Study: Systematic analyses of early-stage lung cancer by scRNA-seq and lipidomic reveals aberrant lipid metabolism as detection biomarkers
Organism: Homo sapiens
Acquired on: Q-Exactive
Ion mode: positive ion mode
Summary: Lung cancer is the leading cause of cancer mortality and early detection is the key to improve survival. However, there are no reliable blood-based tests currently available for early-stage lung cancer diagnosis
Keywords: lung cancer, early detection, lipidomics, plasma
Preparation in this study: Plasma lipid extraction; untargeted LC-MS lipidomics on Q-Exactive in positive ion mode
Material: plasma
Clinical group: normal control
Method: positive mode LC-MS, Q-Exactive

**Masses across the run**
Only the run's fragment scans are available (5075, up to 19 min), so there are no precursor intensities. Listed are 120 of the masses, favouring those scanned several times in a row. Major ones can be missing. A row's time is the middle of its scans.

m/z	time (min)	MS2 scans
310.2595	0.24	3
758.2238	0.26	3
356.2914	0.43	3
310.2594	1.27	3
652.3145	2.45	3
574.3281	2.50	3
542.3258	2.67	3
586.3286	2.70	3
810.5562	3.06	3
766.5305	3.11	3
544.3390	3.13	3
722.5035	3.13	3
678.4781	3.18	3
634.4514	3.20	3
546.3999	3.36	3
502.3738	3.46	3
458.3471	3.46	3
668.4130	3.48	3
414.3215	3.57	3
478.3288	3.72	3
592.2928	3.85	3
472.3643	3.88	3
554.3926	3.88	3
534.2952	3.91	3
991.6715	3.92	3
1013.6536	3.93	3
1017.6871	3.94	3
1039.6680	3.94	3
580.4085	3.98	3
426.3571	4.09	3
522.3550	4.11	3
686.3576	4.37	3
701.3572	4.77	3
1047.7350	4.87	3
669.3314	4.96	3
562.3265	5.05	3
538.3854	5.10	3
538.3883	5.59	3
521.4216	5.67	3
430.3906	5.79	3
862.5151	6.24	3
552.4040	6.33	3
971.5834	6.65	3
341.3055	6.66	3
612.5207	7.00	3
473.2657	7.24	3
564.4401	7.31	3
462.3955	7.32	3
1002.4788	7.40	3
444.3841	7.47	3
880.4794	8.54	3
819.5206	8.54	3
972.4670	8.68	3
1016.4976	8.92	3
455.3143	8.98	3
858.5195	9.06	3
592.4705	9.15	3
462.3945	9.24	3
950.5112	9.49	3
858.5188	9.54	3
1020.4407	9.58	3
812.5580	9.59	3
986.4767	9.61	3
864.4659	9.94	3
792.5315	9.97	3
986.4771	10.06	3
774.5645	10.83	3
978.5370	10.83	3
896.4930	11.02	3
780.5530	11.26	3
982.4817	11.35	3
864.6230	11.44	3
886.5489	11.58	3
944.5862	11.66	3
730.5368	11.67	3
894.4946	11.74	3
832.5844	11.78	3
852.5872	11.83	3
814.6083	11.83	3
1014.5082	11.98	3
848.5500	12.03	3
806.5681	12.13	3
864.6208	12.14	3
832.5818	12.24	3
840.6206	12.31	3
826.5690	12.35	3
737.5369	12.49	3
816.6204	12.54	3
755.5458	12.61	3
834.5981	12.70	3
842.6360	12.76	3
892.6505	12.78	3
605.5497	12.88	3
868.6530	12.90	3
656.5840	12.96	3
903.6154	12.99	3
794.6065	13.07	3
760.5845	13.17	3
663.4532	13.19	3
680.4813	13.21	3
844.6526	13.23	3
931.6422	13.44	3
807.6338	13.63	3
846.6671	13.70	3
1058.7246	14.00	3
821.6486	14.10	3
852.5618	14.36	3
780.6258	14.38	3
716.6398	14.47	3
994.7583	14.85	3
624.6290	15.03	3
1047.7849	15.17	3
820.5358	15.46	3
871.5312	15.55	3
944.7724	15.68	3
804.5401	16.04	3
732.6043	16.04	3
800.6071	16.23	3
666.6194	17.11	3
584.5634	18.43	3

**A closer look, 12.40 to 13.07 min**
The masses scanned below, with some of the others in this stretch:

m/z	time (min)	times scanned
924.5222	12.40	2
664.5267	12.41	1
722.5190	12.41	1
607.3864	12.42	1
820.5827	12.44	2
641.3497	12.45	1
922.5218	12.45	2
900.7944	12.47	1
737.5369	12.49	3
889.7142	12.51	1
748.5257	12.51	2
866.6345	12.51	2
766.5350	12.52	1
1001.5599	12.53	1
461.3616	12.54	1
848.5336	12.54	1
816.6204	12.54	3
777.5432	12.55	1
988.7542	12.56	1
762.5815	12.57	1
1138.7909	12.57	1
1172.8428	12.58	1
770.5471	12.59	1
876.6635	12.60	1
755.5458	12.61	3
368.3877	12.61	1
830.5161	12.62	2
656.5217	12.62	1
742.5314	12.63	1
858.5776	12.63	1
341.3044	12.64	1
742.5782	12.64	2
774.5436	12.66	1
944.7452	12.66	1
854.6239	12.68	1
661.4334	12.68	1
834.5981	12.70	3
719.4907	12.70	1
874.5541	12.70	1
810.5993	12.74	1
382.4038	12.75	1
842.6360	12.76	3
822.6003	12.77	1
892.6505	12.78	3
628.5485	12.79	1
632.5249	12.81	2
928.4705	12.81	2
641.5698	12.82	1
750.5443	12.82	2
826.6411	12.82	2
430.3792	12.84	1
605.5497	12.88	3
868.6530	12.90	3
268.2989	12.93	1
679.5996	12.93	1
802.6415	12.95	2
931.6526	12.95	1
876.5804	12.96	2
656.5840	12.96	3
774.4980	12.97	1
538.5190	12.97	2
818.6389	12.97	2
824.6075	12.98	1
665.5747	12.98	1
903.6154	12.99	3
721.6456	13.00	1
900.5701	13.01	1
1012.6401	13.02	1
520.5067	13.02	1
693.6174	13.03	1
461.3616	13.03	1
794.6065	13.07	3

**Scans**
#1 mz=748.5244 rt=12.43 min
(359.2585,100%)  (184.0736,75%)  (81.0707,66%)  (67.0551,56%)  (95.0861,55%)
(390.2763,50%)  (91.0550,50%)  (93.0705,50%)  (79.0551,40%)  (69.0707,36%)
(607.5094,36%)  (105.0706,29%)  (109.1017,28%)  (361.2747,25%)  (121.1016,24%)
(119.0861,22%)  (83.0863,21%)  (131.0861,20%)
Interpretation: Ion formula C43H75NO7P+; adduct and structure open. Class: Glycerophospholipids. A better scan would help confirm this.
Peaks: 67.0551 C5H7+; 69.0707 C5H9+; 79.0551 C6H7+; 81.0707 C6H9+; 83.0863 C6H11+; 91.0550 C7H7+; 93.0705 C7H9+; 95.0861 C7H11+; 105.0706 C8H9+; 109.1017 C8H13+; 119.0861 C9H11+; 121.1016 C9H13+; 131.0861 C10H11+; 359.2585 C23H35O3+; 361.2747 C23H37O3+; 390.2763 C20H41NO4P+

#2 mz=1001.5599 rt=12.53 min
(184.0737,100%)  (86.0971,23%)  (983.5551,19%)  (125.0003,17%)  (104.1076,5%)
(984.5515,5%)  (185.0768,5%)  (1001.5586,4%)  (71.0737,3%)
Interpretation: Mass differences fit H2O to 983.5551. Fragments with one fitting formula: 104.1076 C5H14NO+, 86.0971 C5H12N+.

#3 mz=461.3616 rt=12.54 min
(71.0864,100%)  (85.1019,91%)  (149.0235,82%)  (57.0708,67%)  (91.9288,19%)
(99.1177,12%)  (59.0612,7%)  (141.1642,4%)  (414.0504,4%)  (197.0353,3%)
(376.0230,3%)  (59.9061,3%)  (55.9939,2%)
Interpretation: [M+H]+ of C29H48O4; a weak lead is CC(C)CCCCCCCCOC(=O)c1ccccc1C(=O)OCCCCCCCC(C)C or something close to it.
Chance of each structure for C29H48O4 [M+H]+: CC(C)CCCCCCCCOC(=O)c1ccccc1C(=O)OCCCCCCCC(C)C 11%; 1-O-decyl 2-O-undecyl benzene-1,2-dicarboxylate, CCCCCCCCCCCOC(=O)c1ccccc1C(=O)OCCCCCCCCCC 8%; CC(C)CCCCCCCCCCOC(=O)c1ccccc1C(=O)OCCCCCC(C)C 5%; 1-O-decyl 2-O-(9-methyldecyl) benzene-1,2-dicarboxylate, CCCCCCCCCCOC(=O)c1ccccc1C(=O)OCCCCCCCCC(C)C 4%; 2-O-(8-methylnonyl) 1-O-undecyl benzene-1,2-dicarboxylate, CCCCCCCCCCCOC(=O)c1ccccc1C(=O)OCCCCCCCC(C)C 3%; other 69%
Peaks: 57.0708 C4H9+; 71.0864 C5H11+; 85.1019 C6H13+; 99.1177 C7H15+; 141.1642 C10H21+; 149.0235 C8H5O3+

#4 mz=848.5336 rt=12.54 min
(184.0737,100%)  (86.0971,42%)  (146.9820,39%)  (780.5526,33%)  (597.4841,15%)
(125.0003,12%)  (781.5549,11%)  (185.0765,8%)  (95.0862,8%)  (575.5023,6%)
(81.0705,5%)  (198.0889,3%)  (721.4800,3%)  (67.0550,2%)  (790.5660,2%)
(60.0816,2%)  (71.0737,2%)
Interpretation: Fragments with one fitting formula: 95.0862 C7H11+, 86.0971 C5H12N+, 81.0705 C6H9+.

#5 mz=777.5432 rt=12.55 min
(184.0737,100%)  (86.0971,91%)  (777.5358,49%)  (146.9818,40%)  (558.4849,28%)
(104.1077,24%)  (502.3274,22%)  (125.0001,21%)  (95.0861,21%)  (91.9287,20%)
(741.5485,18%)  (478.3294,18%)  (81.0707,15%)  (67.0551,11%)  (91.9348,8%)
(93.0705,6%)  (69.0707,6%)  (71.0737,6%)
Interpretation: Fragments with one fitting formula: 104.1077 C5H14NO+, 95.0861 C7H11+, 93.0705 C7H9+, 86.0971 C5H12N+, 81.0707 C6H9+, 69.0707 C5H9+, 67.0551 C5H7+. Possible markers: 104.1077 (choline).

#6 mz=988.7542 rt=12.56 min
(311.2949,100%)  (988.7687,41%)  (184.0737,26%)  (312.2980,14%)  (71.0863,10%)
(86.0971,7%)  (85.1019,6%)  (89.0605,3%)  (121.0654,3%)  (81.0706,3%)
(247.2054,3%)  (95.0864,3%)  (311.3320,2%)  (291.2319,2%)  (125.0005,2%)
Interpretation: Fragments with one fitting formula: 86.0971 C5H12N+, 85.1019 C6H13+, 71.0863 C5H11+.

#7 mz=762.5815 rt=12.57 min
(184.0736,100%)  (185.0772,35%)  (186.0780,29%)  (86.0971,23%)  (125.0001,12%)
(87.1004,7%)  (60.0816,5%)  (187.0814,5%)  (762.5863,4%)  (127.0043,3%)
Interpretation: Fragments with one fitting formula: 86.0971 C5H12N+, 60.0816 C3H10N+.

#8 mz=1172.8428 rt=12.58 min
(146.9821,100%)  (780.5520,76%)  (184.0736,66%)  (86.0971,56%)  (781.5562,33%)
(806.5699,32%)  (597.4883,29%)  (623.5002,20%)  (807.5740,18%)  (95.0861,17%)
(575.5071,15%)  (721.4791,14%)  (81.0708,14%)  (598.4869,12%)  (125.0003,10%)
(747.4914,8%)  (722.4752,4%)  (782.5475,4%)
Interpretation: Fragments with one fitting formula: 95.0861 C7H11+, 86.0971 C5H12N+, 81.0708 C6H9+.

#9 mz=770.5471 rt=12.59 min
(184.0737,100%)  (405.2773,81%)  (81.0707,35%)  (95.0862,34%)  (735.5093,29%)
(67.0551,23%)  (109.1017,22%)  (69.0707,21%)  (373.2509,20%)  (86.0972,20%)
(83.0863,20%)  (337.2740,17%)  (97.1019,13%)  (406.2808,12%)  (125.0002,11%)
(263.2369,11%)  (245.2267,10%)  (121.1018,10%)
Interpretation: Mass differences fit H2O + NH3 to 735.5093. Fragments with one fitting formula: 121.1018 C9H13+, 109.1017 C8H13+, 97.1019 C7H13+, 95.0862 C7H11+, 86.0972 C5H12N+, 83.0863 C6H11+, 81.0707 C6H9+, 69.0707 C5H9+, 67.0551 C5H7+.

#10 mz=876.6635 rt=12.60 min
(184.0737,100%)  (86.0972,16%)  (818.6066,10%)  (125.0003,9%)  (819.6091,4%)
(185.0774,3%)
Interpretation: Tentatively the lipid PC 40:1;O2 (C48H94NO10P, [M+H]+). A better scan would help confirm this.
Peaks: 86.0972 C5H12N+; 125.0003 C2H6O4P+

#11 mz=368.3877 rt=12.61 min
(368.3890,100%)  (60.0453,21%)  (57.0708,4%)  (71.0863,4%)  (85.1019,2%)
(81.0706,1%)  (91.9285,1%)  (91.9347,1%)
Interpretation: [M+H]+ of C24H49NO; a weak lead is N-docosylacetamide, CCCCCCCCCCCCCCCCCCCCCCNC(C)=O or something close to it. Class: Carboxylic acids and derivatives.
Peaks: 57.0708 C4H9+; 60.0453 C2H6NO+; 71.0863 C5H11+; 81.0706 C6H9+; 85.1019 C6H13+; 368.3890 C24H50NO+ precursor

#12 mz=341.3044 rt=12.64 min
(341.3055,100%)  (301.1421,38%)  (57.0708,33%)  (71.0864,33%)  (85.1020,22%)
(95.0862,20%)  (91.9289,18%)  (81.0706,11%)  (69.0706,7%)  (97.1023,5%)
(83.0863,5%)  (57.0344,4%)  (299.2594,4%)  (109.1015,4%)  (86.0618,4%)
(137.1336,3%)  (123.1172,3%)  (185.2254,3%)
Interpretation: Tentative composition C21H41O3+.
Peaks: 57.0344 C3H5O+; 57.0708 C4H9+; 69.0706 C5H9+; 71.0864 C5H11+; 81.0706 C6H9+; 83.0863 C6H11+; 85.1020 C6H13+; 95.0862 C7H11+; 97.1023 C7H13+; 109.1015 C8H13+; 123.1172 C9H15+; 137.1336 C10H17+; 299.2594 C18H35O3+ (loss of C3H6); 341.3055 C21H41O3+ precursor

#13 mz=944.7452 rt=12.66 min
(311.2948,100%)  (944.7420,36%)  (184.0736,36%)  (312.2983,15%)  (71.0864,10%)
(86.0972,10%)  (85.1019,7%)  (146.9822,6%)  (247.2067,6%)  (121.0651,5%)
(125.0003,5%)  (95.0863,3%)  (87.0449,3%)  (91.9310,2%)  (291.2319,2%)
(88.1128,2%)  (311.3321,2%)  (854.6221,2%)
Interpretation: Fragments with one fitting formula: 86.0972 C5H12N+, 85.1019 C6H13+, 71.0864 C5H11+.

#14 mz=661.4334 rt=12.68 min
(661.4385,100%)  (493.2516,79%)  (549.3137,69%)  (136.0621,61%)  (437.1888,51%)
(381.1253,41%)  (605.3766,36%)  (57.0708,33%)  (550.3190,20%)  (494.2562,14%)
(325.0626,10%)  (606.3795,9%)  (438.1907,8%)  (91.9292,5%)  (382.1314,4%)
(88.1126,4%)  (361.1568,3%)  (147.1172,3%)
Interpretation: Tentative composition C42H62O4P+.
Chance of each structure for C42H61O4P [M+H]+: CC(C)(C)c1ccc(OP2(=O)Oc3c(cc(C(C)(C)C)cc3C(C)(C)C)-c3cc(C(C)(C)C)cc(C(C)(C)C)c3O2)c(C(C)(C)C)c1 (in silico) 15%; other 85%
Peaks: 57.0708 C4H9+; 147.1172 C11H15+; 325.0626 C18H14O4P+; 361.1568 C20H26O4P+; 381.1253 C22H22O4P+; 437.1888 C26H30O4P+; 493.2516 C30H38O4P+ (loss of C12H24); 549.3137 C34H46O4P+ (loss of C8H16); 605.3766 C38H54O4P+ (loss of C4H8); 661.4385 C42H62O4P+ precursor

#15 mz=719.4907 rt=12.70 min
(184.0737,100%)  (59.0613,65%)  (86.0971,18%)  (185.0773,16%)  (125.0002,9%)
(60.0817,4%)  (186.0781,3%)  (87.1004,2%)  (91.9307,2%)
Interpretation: Fragments with one fitting formula: 86.0971 C5H12N+, 59.0613 C2H7N2+.

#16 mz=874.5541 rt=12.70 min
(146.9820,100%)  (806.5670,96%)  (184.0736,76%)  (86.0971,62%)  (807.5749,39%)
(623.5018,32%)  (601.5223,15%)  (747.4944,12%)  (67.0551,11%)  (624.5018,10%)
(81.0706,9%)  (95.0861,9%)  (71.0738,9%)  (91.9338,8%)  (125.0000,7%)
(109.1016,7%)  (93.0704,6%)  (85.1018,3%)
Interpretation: Fragments with one fitting formula: 109.1016 C8H13+, 95.0861 C7H11+, 93.0704 C7H9+, 86.0971 C5H12N+, 81.0706 C6H9+, 67.0551 C5H7+.

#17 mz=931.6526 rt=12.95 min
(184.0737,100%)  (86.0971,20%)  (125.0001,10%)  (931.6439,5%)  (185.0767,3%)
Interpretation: Tentative composition C53H92N2O9P+.
Peaks: 86.0971 C5H12N+

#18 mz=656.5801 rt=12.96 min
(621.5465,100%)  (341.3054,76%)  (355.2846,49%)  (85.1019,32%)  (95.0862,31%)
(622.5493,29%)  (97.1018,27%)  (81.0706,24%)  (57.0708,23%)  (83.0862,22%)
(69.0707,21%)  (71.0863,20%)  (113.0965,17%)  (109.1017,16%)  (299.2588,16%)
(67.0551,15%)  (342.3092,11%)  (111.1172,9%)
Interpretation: Tentative composition C39H78NO6+.
Peaks: 57.0708 C4H9+; 67.0551 C5H7+; 69.0707 C5H9+; 71.0863 C5H11+; 81.0706 C6H9+; 83.0862 C6H11+; 85.1019 C6H13+; 95.0862 C7H11+; 97.1018 C7H13+; 109.1017 C8H13+; 111.1172 C8H15+; 113.0965 C7H13O+; 299.2588 C18H35O3+; 341.3054 C21H41O3+; 355.2846 C21H39O4+; 621.5465 C39H73O5+ (loss of H2O + NH3)

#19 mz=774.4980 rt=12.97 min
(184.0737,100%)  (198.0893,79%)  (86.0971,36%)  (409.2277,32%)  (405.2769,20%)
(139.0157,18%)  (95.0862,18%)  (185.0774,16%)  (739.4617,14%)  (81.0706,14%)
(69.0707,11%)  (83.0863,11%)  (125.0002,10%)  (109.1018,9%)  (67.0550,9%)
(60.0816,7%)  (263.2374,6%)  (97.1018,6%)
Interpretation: Mass differences fit H2O + NH3 to 739.4617. Fragments with one fitting formula: 109.1018 C8H13+, 97.1018 C7H13+, 95.0862 C7H11+, 86.0971 C5H12N+, 83.0863 C6H11+, 81.0706 C6H9+, 69.0707 C5H9+, 67.0550 C5H7+, 60.0816 C3H10N+.

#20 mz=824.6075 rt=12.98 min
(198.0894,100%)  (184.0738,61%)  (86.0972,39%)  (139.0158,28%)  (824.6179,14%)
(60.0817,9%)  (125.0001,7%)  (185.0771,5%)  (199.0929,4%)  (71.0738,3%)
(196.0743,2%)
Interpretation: Tentatively the lipid PC 37:1 (C45H88NO8P, [M+Na]+). This ion alone may not settle the call.
Peaks: 60.0817 C3H10N+; 86.0972 C5H12N+; 824.6179 C45H88NNaO8P+ precursor

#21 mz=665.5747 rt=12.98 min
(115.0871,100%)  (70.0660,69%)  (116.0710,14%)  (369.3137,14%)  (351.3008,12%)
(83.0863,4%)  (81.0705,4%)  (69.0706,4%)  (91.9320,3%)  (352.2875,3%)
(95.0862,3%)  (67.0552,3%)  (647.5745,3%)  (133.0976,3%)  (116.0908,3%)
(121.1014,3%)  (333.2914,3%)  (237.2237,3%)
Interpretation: Fragments with one fitting formula: 116.0710 C5H10NO2+, 115.0871 C5H11N2O+, 70.0660 C4H8N+. Possible markers: 70.0660 (proline immonium).

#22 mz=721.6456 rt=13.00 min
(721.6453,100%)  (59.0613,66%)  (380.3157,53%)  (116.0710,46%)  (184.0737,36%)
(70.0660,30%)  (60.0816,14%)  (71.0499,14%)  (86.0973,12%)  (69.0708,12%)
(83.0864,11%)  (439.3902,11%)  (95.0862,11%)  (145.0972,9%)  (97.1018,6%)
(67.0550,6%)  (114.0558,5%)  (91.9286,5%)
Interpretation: Fragments with one fitting formula: 145.0972 C6H13N2O2+, 116.0710 C5H10NO2+, 114.0558 C5H8NO2+, 97.1018 C7H13+, 95.0862 C7H11+, 86.0973 C5H12N+, 83.0864 C6H11+, 70.0660 C4H8N+, 69.0708 C5H9+, 67.0550 C5H7+, 60.0816 C3H10N+, 59.0613 C2H7N2+. Possible markers: 70.0660 (proline immonium). Ranked ion formulas (unconfirmed): C44H85N2O5+ 0.11.

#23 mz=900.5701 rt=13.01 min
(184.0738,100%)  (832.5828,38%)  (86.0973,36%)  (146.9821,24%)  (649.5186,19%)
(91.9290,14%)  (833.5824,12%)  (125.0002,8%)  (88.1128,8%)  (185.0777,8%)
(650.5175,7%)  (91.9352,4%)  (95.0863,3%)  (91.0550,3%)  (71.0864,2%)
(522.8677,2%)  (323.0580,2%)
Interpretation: Fragments with one fitting formula: 88.1128 C5H14N+, 86.0973 C5H12N+.

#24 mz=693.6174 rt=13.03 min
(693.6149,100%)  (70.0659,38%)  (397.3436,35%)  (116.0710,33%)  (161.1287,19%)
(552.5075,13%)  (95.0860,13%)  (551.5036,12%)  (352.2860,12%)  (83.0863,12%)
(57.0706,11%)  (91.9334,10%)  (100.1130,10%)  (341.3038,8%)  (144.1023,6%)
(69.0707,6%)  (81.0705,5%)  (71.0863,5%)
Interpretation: Fragments with one fitting formula: 116.0710 C5H10NO2+, 100.1130 C6H14N+, 95.0860 C7H11+, 83.0863 C6H11+, 81.0705 C6H9+, 71.0863 C5H11+, 70.0659 C4H8N+, 69.0707 C5H9+, 57.0706 C4H9+. Possible markers: 70.0659 (proline immonium).

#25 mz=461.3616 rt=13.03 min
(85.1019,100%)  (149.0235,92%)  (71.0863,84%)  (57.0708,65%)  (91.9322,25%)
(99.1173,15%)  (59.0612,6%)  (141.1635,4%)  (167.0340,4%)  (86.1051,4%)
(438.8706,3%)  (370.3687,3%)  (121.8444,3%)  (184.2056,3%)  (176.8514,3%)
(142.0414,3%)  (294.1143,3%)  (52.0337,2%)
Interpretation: [M+H]+ of C29H48O4; a weak lead is CC(C)CCCCCCCCOC(=O)c1ccccc1C(=O)OCCCCCCCC(C)C or something close to it.
Chance of each structure for C29H48O4 [M+H]+: CC(C)CCCCCCCCOC(=O)c1ccccc1C(=O)OCCCCCCCC(C)C 11%; 1-O-decyl 2-O-undecyl benzene-1,2-dicarboxylate, CCCCCCCCCCCOC(=O)c1ccccc1C(=O)OCCCCCCCCCC 8%; CC(C)CCCCCCCCCCOC(=O)c1ccccc1C(=O)OCCCCCC(C)C 5%; 1-O-decyl 2-O-(9-methyldecyl) benzene-1,2-dicarboxylate, CCCCCCCCCCOC(=O)c1ccccc1C(=O)OCCCCCCCCC(C)C 4%; 2-O-(8-methylnonyl) 1-O-undecyl benzene-1,2-dicarboxylate, CCCCCCCCCCCOC(=O)c1ccccc1C(=O)OCCCCCCCC(C)C 3%; other 69%
Peaks: 57.0708 C4H9+; 71.0863 C5H11+; 85.1019 C6H13+; 99.1173 C7H15+; 141.1635 C10H21+; 149.0235 C8H5O3+; 167.0340 C8H7O4+

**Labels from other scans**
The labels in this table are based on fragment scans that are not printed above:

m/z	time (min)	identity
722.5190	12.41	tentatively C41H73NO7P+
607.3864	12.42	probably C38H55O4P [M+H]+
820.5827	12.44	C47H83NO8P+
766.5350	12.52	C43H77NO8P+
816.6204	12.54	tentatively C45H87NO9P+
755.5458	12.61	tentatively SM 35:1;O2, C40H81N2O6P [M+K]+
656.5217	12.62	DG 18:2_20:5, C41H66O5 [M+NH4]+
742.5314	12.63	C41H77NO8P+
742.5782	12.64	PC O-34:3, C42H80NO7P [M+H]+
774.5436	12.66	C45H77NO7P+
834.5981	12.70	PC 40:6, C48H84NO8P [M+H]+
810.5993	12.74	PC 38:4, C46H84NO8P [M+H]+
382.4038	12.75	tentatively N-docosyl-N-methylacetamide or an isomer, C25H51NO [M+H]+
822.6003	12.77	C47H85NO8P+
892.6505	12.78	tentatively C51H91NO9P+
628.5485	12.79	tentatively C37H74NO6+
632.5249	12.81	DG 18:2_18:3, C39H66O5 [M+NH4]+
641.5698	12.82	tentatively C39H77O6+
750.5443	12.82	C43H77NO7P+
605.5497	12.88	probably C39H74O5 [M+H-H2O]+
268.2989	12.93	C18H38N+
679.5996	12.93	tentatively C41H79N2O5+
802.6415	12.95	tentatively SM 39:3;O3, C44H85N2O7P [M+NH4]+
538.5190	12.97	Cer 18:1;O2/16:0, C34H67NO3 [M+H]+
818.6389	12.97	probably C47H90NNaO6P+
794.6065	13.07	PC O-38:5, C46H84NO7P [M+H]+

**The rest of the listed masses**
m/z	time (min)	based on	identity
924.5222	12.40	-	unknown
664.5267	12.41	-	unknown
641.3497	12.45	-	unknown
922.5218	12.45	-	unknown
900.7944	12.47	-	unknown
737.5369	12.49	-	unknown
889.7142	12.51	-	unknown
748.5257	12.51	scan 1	probably C43H75NO7P+
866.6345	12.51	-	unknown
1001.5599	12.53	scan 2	unknown
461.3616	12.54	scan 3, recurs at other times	tentatively CC(C)CCCCCCCCOC(=O)c1ccccc1C(=O)OCCCCCCCC(C)C or an isomer, C29H48O4 [M+H]+, usually a lab contaminant (perhaps background, or a peak's tail)
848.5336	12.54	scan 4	unknown
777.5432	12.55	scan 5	unknown
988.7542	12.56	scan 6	unknown
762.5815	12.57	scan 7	unknown
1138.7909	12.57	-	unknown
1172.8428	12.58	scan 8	unknown
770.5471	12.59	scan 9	unknown
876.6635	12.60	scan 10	tentatively PC 40:1;O2, C48H94NO10P [M+H]+
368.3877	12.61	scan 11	tentatively N-docosylacetamide or an isomer, C24H49NO [M+H]+
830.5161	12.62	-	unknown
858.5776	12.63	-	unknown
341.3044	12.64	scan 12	tentatively C21H41O3+
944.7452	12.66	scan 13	unknown
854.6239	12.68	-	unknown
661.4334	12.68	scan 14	tentatively C42H62O4P+
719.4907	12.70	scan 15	unknown
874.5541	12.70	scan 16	unknown
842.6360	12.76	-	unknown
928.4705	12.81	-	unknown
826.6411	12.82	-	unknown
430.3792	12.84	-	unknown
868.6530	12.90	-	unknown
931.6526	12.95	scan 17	tentatively C53H92N2O9P+
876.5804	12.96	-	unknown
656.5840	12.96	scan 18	tentatively C39H78NO6+
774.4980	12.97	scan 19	unknown
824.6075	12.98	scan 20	tentatively PC 37:1, C45H88NO8P [M+Na]+
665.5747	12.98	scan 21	unknown
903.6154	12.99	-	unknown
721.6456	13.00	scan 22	unknown
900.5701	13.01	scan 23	unknown
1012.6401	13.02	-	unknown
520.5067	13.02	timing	probably [M+H-H2O]+ of the molecule that gives 538.5190 (Cer 18:1;O2/16:0)
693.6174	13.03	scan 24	unknown
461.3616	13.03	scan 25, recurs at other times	tentatively CC(C)CCCCCCCCOC(=O)c1ccccc1C(=O)OCCCCCCCC(C)C or an isomer, C29H48O4 [M+H]+, usually a lab contaminant (perhaps background, or a peak's tail)

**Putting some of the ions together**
- At 12.97 min, 2 masses probably come from one molecule, Cer 18:1;O2/16:0 (C34H67NO3): 538.5190 [M+H]+ and 520.5067 [M+H-H2O]+.